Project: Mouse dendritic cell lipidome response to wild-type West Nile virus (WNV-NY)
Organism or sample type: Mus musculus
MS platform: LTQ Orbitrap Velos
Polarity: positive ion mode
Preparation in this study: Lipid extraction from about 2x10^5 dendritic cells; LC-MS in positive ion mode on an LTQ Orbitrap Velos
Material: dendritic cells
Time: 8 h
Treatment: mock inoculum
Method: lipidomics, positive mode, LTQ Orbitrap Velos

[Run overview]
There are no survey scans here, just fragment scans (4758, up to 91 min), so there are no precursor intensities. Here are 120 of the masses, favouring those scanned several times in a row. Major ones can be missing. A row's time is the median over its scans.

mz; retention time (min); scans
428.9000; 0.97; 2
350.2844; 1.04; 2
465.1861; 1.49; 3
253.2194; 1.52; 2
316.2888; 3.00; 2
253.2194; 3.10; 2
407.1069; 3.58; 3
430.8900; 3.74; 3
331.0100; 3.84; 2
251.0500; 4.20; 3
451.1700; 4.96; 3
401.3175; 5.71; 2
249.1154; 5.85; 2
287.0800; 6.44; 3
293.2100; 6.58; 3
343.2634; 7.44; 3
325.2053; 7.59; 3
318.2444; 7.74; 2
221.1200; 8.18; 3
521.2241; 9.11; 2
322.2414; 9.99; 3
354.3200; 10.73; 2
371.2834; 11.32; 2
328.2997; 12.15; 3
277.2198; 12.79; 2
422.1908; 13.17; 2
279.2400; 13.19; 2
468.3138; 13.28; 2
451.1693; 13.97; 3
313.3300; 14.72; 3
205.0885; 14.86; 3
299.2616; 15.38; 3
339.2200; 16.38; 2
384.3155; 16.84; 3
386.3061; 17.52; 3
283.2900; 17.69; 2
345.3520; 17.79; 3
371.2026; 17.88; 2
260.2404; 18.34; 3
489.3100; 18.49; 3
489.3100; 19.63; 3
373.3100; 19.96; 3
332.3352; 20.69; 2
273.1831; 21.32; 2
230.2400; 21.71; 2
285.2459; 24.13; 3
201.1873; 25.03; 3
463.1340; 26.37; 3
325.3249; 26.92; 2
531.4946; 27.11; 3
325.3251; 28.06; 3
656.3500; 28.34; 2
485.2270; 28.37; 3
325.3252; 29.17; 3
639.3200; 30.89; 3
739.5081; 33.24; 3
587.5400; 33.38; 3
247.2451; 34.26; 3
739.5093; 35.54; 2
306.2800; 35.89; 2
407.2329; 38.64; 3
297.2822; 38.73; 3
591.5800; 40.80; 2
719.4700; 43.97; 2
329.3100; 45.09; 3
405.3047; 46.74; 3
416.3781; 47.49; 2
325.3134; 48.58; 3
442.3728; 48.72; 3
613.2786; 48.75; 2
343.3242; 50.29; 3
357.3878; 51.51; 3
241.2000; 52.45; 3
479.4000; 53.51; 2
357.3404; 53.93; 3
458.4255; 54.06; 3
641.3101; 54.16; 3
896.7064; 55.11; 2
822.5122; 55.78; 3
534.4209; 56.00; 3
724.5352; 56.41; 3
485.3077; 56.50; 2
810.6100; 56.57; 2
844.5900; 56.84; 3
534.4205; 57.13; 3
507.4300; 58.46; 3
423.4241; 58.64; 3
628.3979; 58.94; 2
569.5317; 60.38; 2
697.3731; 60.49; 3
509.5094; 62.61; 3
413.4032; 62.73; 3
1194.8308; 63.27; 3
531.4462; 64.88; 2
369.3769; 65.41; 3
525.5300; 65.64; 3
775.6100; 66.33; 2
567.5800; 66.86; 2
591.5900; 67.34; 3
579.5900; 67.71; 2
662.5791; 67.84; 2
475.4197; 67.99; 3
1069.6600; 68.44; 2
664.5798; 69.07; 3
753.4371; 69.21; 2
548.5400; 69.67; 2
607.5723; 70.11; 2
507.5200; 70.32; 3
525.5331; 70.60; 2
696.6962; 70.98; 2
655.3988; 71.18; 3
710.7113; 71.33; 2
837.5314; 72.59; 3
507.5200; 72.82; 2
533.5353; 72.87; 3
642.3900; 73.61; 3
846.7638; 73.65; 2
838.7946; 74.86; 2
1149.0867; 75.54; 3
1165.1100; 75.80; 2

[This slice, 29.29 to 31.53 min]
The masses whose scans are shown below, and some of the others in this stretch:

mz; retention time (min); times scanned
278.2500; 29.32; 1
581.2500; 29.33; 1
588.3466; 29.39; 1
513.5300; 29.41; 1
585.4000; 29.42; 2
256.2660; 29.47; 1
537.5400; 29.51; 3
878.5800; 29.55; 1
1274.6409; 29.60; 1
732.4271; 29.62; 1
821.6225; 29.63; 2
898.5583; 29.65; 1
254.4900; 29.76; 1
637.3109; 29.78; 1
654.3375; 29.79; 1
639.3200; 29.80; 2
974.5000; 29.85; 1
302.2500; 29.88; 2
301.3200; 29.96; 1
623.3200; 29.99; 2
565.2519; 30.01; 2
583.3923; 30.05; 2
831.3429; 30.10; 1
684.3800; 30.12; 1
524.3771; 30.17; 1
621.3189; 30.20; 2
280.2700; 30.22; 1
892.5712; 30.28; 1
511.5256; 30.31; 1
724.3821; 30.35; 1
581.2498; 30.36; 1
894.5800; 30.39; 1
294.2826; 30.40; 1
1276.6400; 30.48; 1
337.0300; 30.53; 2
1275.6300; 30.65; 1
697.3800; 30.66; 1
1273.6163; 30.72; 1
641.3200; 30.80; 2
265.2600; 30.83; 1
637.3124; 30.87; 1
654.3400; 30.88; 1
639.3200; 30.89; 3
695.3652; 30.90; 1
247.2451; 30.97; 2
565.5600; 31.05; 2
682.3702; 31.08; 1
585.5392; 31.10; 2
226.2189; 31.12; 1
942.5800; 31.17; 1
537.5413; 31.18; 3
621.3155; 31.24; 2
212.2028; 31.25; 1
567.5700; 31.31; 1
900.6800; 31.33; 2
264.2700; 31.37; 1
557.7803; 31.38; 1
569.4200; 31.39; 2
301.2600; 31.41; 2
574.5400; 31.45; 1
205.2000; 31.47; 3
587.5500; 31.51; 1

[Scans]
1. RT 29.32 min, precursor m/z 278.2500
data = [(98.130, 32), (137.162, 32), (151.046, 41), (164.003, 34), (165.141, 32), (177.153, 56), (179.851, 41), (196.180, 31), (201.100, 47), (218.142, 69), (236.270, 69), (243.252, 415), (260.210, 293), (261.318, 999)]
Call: Tentative composition C16H33NNaO+. This ion alone may not settle the call. Some main peaks are unassigned, so the spectrum may be mixed.

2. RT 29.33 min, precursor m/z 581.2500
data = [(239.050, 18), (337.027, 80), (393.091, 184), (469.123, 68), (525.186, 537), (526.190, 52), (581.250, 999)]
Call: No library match. Formula candidates: C25H41O15+ 0.42. Losses from the precursor: C4H8 to 525.186.

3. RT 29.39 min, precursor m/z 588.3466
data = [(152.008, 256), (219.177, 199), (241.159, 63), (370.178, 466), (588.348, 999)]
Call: Likely CC(C)(C)c1cc(Cn2c(=O)[nH]c(=O)n(Cc3cc(C(C)(C)C)c(O)c(C(C)(C)C)c3)c2=O)cc(C(C)(C)C)c1O (C33H47N3O5, [M+Na]+).
Possible structures for C33H47N3O5 [M+Na]+ (probability):
  CC(C)(C)c1cc(Cn2c(=O)[nH]c(=O)n(Cc3cc(C(C)(C)C)c(O)c(C(C)(C)C)c3)c2=O)cc(C(C)(C)C)c1O: 75%
  none of these: 25%
Annotated peaks:
  152.008: C3H3N3NaO3+
  219.177: C15H23O+ (piece *Cc1cc(C(C)(C)C)c(O)c(C(C)(C)C)c1)
  588.348: C33H47N3NaO5+ (precursor)

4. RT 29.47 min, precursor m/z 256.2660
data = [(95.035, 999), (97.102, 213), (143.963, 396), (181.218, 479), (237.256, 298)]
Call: Tentative composition C16H34NO+. Possibly formed in the source.

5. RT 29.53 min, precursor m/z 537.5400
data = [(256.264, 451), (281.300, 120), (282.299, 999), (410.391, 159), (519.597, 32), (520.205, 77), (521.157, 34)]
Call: Composition C34H69N2O2+; not identified further. This scan alone may not settle the call. Some main peaks are unassigned, so the spectrum may be mixed.

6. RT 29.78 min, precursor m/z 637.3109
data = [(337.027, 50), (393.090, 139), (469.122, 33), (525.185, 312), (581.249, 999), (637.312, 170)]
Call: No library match. Formula candidates: C29H49O15+ 0.45. Losses from the precursor: C4H8 to 581.249.

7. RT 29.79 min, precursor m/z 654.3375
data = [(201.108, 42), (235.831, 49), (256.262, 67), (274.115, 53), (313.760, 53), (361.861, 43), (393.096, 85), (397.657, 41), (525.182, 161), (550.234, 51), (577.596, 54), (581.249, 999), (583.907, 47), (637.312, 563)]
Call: Tentative composition C33H54NO8P2+.
Possible structures for C33H50O8P2 [M+NH4]+ (probability):
  CC(C)(C)c1ccc(OP2(=O)OCC3(CO2)COP(=O)(Oc2ccc(C(C)(C)C)cc2C(C)(C)C)OC3)c(C(C)(C)C)c1: 17%
  none of these: 83%
Annotated peaks:
  525.182: C25H35O8P2+
  581.249: C29H43O8P2+
  637.312: C33H51O8P2+

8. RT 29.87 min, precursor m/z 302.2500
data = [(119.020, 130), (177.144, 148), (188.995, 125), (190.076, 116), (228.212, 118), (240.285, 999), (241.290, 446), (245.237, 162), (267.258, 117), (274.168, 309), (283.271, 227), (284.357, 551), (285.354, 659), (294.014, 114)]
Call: Composition C18H33NNaO+; not identified further. This ion alone may not settle the call. Some main peaks are unassigned, so the spectrum may be mixed.

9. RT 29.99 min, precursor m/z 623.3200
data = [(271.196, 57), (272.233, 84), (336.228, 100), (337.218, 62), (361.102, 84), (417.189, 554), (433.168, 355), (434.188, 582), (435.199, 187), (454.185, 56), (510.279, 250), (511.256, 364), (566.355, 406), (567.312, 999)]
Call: Tentative composition C33H51O7P2+. What was isolated is the M+2 isotope of that ion.

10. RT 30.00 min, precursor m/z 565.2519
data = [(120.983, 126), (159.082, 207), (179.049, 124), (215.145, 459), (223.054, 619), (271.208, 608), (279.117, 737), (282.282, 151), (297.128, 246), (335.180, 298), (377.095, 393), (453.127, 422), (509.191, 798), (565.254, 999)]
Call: Tentative composition C29H43O7P2+.
Annotated peaks:
  159.082: C11H11O+
  215.145: C15H19O+
  271.208: C19H27O+
  377.095: C15H23O7P2+
  453.127: C21H27O7P2+
  509.191: C25H35O7P2+
  565.254: C29H43O7P2+ (precursor)

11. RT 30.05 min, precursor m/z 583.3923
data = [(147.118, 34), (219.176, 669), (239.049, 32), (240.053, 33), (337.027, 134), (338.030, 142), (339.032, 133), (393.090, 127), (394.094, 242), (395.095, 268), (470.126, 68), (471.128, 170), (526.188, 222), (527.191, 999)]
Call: Tentative composition C33H51N4O5+. This ion alone may not settle the call.

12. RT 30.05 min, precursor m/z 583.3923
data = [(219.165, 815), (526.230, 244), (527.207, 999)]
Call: Tentative composition C33H51N4O5+. This ion alone may not settle the call. Some main peaks are unassigned, so the spectrum may be mixed.

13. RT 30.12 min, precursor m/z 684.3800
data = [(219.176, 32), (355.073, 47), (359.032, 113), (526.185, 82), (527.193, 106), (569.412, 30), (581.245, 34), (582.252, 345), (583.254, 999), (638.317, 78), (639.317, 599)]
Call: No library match. Formula candidates: C38H54NO10+ 0.21.

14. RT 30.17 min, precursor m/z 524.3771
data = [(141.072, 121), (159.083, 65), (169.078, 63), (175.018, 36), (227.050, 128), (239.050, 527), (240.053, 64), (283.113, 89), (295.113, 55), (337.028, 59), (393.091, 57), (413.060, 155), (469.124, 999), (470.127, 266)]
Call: Composition C26H55NO7P+; not identified further. Some main peaks are unassigned, so the spectrum may be mixed.

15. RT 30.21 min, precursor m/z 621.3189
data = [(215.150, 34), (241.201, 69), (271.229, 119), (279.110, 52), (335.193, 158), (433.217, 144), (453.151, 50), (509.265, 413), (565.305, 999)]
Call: Composition C33H51O7P2+; not identified further. This scan alone may not settle the call.

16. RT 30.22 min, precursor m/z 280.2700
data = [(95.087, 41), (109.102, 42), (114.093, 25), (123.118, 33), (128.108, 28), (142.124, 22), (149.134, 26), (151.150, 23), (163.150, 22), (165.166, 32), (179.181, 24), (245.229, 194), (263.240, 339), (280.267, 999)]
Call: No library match. Formula: undetermined.

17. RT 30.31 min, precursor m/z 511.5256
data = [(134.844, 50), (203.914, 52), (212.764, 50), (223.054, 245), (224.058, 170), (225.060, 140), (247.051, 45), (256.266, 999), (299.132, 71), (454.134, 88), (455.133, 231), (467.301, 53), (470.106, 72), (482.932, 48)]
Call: Possibly a dimer of the ion at 256.266. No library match. Formula candidates: C32H67N2O2+ 0.29.

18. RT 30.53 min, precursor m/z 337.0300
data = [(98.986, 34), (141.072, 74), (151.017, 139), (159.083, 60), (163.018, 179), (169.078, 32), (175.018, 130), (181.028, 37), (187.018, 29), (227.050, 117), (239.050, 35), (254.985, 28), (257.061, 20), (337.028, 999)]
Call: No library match. Formula: undetermined.

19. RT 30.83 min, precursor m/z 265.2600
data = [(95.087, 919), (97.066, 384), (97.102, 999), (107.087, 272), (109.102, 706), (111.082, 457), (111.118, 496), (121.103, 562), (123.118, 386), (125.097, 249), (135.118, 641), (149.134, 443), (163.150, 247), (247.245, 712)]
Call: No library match. Formula: undetermined.

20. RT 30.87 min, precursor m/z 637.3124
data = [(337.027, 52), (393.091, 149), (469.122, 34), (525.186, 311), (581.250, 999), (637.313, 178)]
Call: Tentative composition C33H51O8P2+. This ion alone may not settle the call.
Annotated peaks:
  393.091: C15H23O8P2+
  525.186: C25H35O8P2+
  581.250: C29H43O8P2+
  637.313: C33H51O8P2+ (precursor)

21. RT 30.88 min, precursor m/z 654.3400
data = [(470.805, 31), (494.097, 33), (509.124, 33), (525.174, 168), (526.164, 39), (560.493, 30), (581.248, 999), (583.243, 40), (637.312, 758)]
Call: Tentative composition C33H54NO8P2+.
Possible structures for C33H50O8P2 [M+NH4]+ (probability):
  CC(C)(C)c1ccc(OP2(=O)OCC3(CO2)COP(=O)(Oc2ccc(C(C)(C)C)cc2C(C)(C)C)OC3)c(C(C)(C)C)c1: 17%
  none of these: 83%
Annotated peaks:
  581.248: C29H43O8P2+
  637.312: C33H51O8P2+

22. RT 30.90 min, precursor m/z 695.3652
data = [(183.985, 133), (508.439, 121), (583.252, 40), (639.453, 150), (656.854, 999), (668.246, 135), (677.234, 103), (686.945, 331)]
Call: Tentative composition C35H57N2O8P2+. This ion alone may not settle the call. Some main peaks are unassigned, so the spectrum may be mixed.

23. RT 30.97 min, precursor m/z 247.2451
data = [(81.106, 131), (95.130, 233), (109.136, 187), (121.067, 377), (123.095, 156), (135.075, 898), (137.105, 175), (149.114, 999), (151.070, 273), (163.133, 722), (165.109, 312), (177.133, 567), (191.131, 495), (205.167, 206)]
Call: Composition C18H31+; not identified further. This scan alone may not settle the call. Some main peaks are unassigned, so the spectrum may be mixed.

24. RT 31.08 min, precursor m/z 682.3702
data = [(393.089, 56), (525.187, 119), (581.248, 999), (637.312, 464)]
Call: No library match. Formula candidates: C31H56NO15+ 0.26. Losses from the precursor: C2H7N to 637.312.

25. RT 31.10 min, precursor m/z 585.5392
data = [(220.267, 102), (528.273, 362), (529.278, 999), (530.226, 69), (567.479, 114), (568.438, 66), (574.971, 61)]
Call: Tentative composition C36H70N2NaO2+. This ion alone may not settle the call. Some main peaks are unassigned, so the spectrum may be mixed.

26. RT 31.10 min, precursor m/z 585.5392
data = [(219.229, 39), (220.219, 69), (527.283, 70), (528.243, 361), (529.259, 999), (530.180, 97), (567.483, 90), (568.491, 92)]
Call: Tentative composition C36H70N2NaO2+. This ion alone may not settle the call. Some main peaks are unassigned, so the spectrum may be mixed.

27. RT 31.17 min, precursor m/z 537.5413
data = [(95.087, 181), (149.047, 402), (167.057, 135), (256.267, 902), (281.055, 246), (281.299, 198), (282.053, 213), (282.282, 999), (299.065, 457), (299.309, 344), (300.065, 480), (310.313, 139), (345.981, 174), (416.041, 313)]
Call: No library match. Formula: undetermined. Small ions: 95.087 C7H11+.

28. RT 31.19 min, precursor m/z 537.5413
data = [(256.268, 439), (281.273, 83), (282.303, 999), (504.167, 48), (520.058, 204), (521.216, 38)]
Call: Tentative composition C34H69N2O2+.

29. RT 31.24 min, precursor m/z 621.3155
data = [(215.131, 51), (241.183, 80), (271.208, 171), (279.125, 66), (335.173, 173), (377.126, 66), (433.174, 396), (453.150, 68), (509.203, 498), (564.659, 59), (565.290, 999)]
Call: C33H51O7P2+; most likely C33H50O7P2 as [M+H]+. No structure assigned. Likely class: Benzene and substituted derivatives. This scan alone may not settle the call.
Possible structures for C33H50O7P2 [M+H]+ (probability):
  CC(C)(C)c1ccc(OP2OCC3(CO2)COP(=O)(Oc2ccc(C(C)(C)C)cc2C(C)(C)C)OC3)c(C(C)(C)C)c1: 29%
  CC(C)(C)c1ccc(OP2(=O)OCC3(CO2)COP(=O)(c2ccc(C(C)(C)C)cc2C(C)(C)C)OC3)c(C(C)(C)C)c1 (in silico): 3%
  none of these: 68%
Annotated peaks:
  215.131: C11H19O4+
  241.183: C14H25O3+
  271.208: C19H27O+
  433.174: C23H31O4P2+
  565.290: C30H47O6P2+

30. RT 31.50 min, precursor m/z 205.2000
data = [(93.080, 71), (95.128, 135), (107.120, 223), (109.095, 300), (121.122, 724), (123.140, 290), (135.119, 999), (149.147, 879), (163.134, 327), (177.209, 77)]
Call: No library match. Formula: undetermined.

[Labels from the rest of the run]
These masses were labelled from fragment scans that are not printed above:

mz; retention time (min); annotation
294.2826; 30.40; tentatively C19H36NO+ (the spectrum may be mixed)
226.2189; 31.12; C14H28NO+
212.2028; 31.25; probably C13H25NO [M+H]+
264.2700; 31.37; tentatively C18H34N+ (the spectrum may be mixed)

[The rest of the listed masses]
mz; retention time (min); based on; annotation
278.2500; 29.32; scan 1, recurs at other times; tentatively C16H33NNaO+ (the spectrum may be mixed) (perhaps background, or a peak's tail)
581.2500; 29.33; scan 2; unknown
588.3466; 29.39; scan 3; likely CC(C)(C)c1cc(Cn2c(=O)[nH]c(=O)n(Cc3cc(C(C)(C)C)c(O)c(C(C)(C)C)c3)c2=O)cc(C(C)(C)C)c1O, C33H47N3O5 [M+Na]+, usually a lab contaminant
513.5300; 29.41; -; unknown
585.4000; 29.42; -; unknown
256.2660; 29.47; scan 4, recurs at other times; tentatively C16H34NO+ (perhaps background, or a peak's tail)
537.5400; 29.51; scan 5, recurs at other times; probably C34H69N2O2+ (the spectrum may be mixed) (perhaps background, or a peak's tail)
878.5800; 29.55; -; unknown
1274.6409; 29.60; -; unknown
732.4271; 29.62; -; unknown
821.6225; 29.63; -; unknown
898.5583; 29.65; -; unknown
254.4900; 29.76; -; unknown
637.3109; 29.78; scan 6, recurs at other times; unknown (perhaps background, or a peak's tail)
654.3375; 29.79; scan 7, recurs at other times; tentatively C33H54NO8P2+ (perhaps background, or a peak's tail)
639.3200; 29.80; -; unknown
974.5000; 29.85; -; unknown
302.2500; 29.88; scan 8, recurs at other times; probably C18H33NNaO+ (the spectrum may be mixed) (perhaps background, or a peak's tail)
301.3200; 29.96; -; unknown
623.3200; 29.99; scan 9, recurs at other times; perhaps an isotope peak of C33H51O7P2+ (perhaps background, or a peak's tail)
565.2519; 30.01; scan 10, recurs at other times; tentatively C29H43O7P2+ (perhaps background, or a peak's tail)
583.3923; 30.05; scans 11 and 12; tentatively C33H51N4O5+
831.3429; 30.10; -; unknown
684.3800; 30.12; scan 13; unknown
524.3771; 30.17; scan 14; probably C26H55NO7P+ (the spectrum may be mixed)
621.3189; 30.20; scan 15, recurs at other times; probably C33H51O7P2+ (perhaps background, or a peak's tail)
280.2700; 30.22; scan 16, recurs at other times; unknown (perhaps background, or a peak's tail)
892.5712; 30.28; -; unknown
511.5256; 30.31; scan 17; unknown
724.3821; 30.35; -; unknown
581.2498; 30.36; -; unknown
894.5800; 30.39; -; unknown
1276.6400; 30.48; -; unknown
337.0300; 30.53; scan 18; unknown
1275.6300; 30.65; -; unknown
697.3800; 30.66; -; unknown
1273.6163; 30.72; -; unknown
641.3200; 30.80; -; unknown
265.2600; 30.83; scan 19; unknown
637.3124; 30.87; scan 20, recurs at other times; tentatively C33H51O8P2+ (perhaps background, or a peak's tail)
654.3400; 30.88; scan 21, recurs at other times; tentatively C33H54NO8P2+ (perhaps background, or a peak's tail)
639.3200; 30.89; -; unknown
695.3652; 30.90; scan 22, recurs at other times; tentatively C35H57N2O8P2+ (the spectrum may be mixed) (perhaps background, or a peak's tail)
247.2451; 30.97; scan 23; probably C18H31+ (the spectrum may be mixed)
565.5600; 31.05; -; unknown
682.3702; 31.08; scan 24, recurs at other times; unknown (perhaps background, or a peak's tail)
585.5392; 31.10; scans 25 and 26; tentatively C36H70N2NaO2+ (the spectrum may be mixed)
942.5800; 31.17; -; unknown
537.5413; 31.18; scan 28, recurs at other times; tentatively C34H69N2O2+ (perhaps background, or a peak's tail)
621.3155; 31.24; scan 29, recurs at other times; probably C33H50O7P2 [M+H]+ (perhaps background, or a peak's tail)
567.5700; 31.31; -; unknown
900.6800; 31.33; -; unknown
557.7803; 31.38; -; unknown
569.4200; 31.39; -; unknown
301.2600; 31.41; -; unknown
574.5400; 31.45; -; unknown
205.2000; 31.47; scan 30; unknown
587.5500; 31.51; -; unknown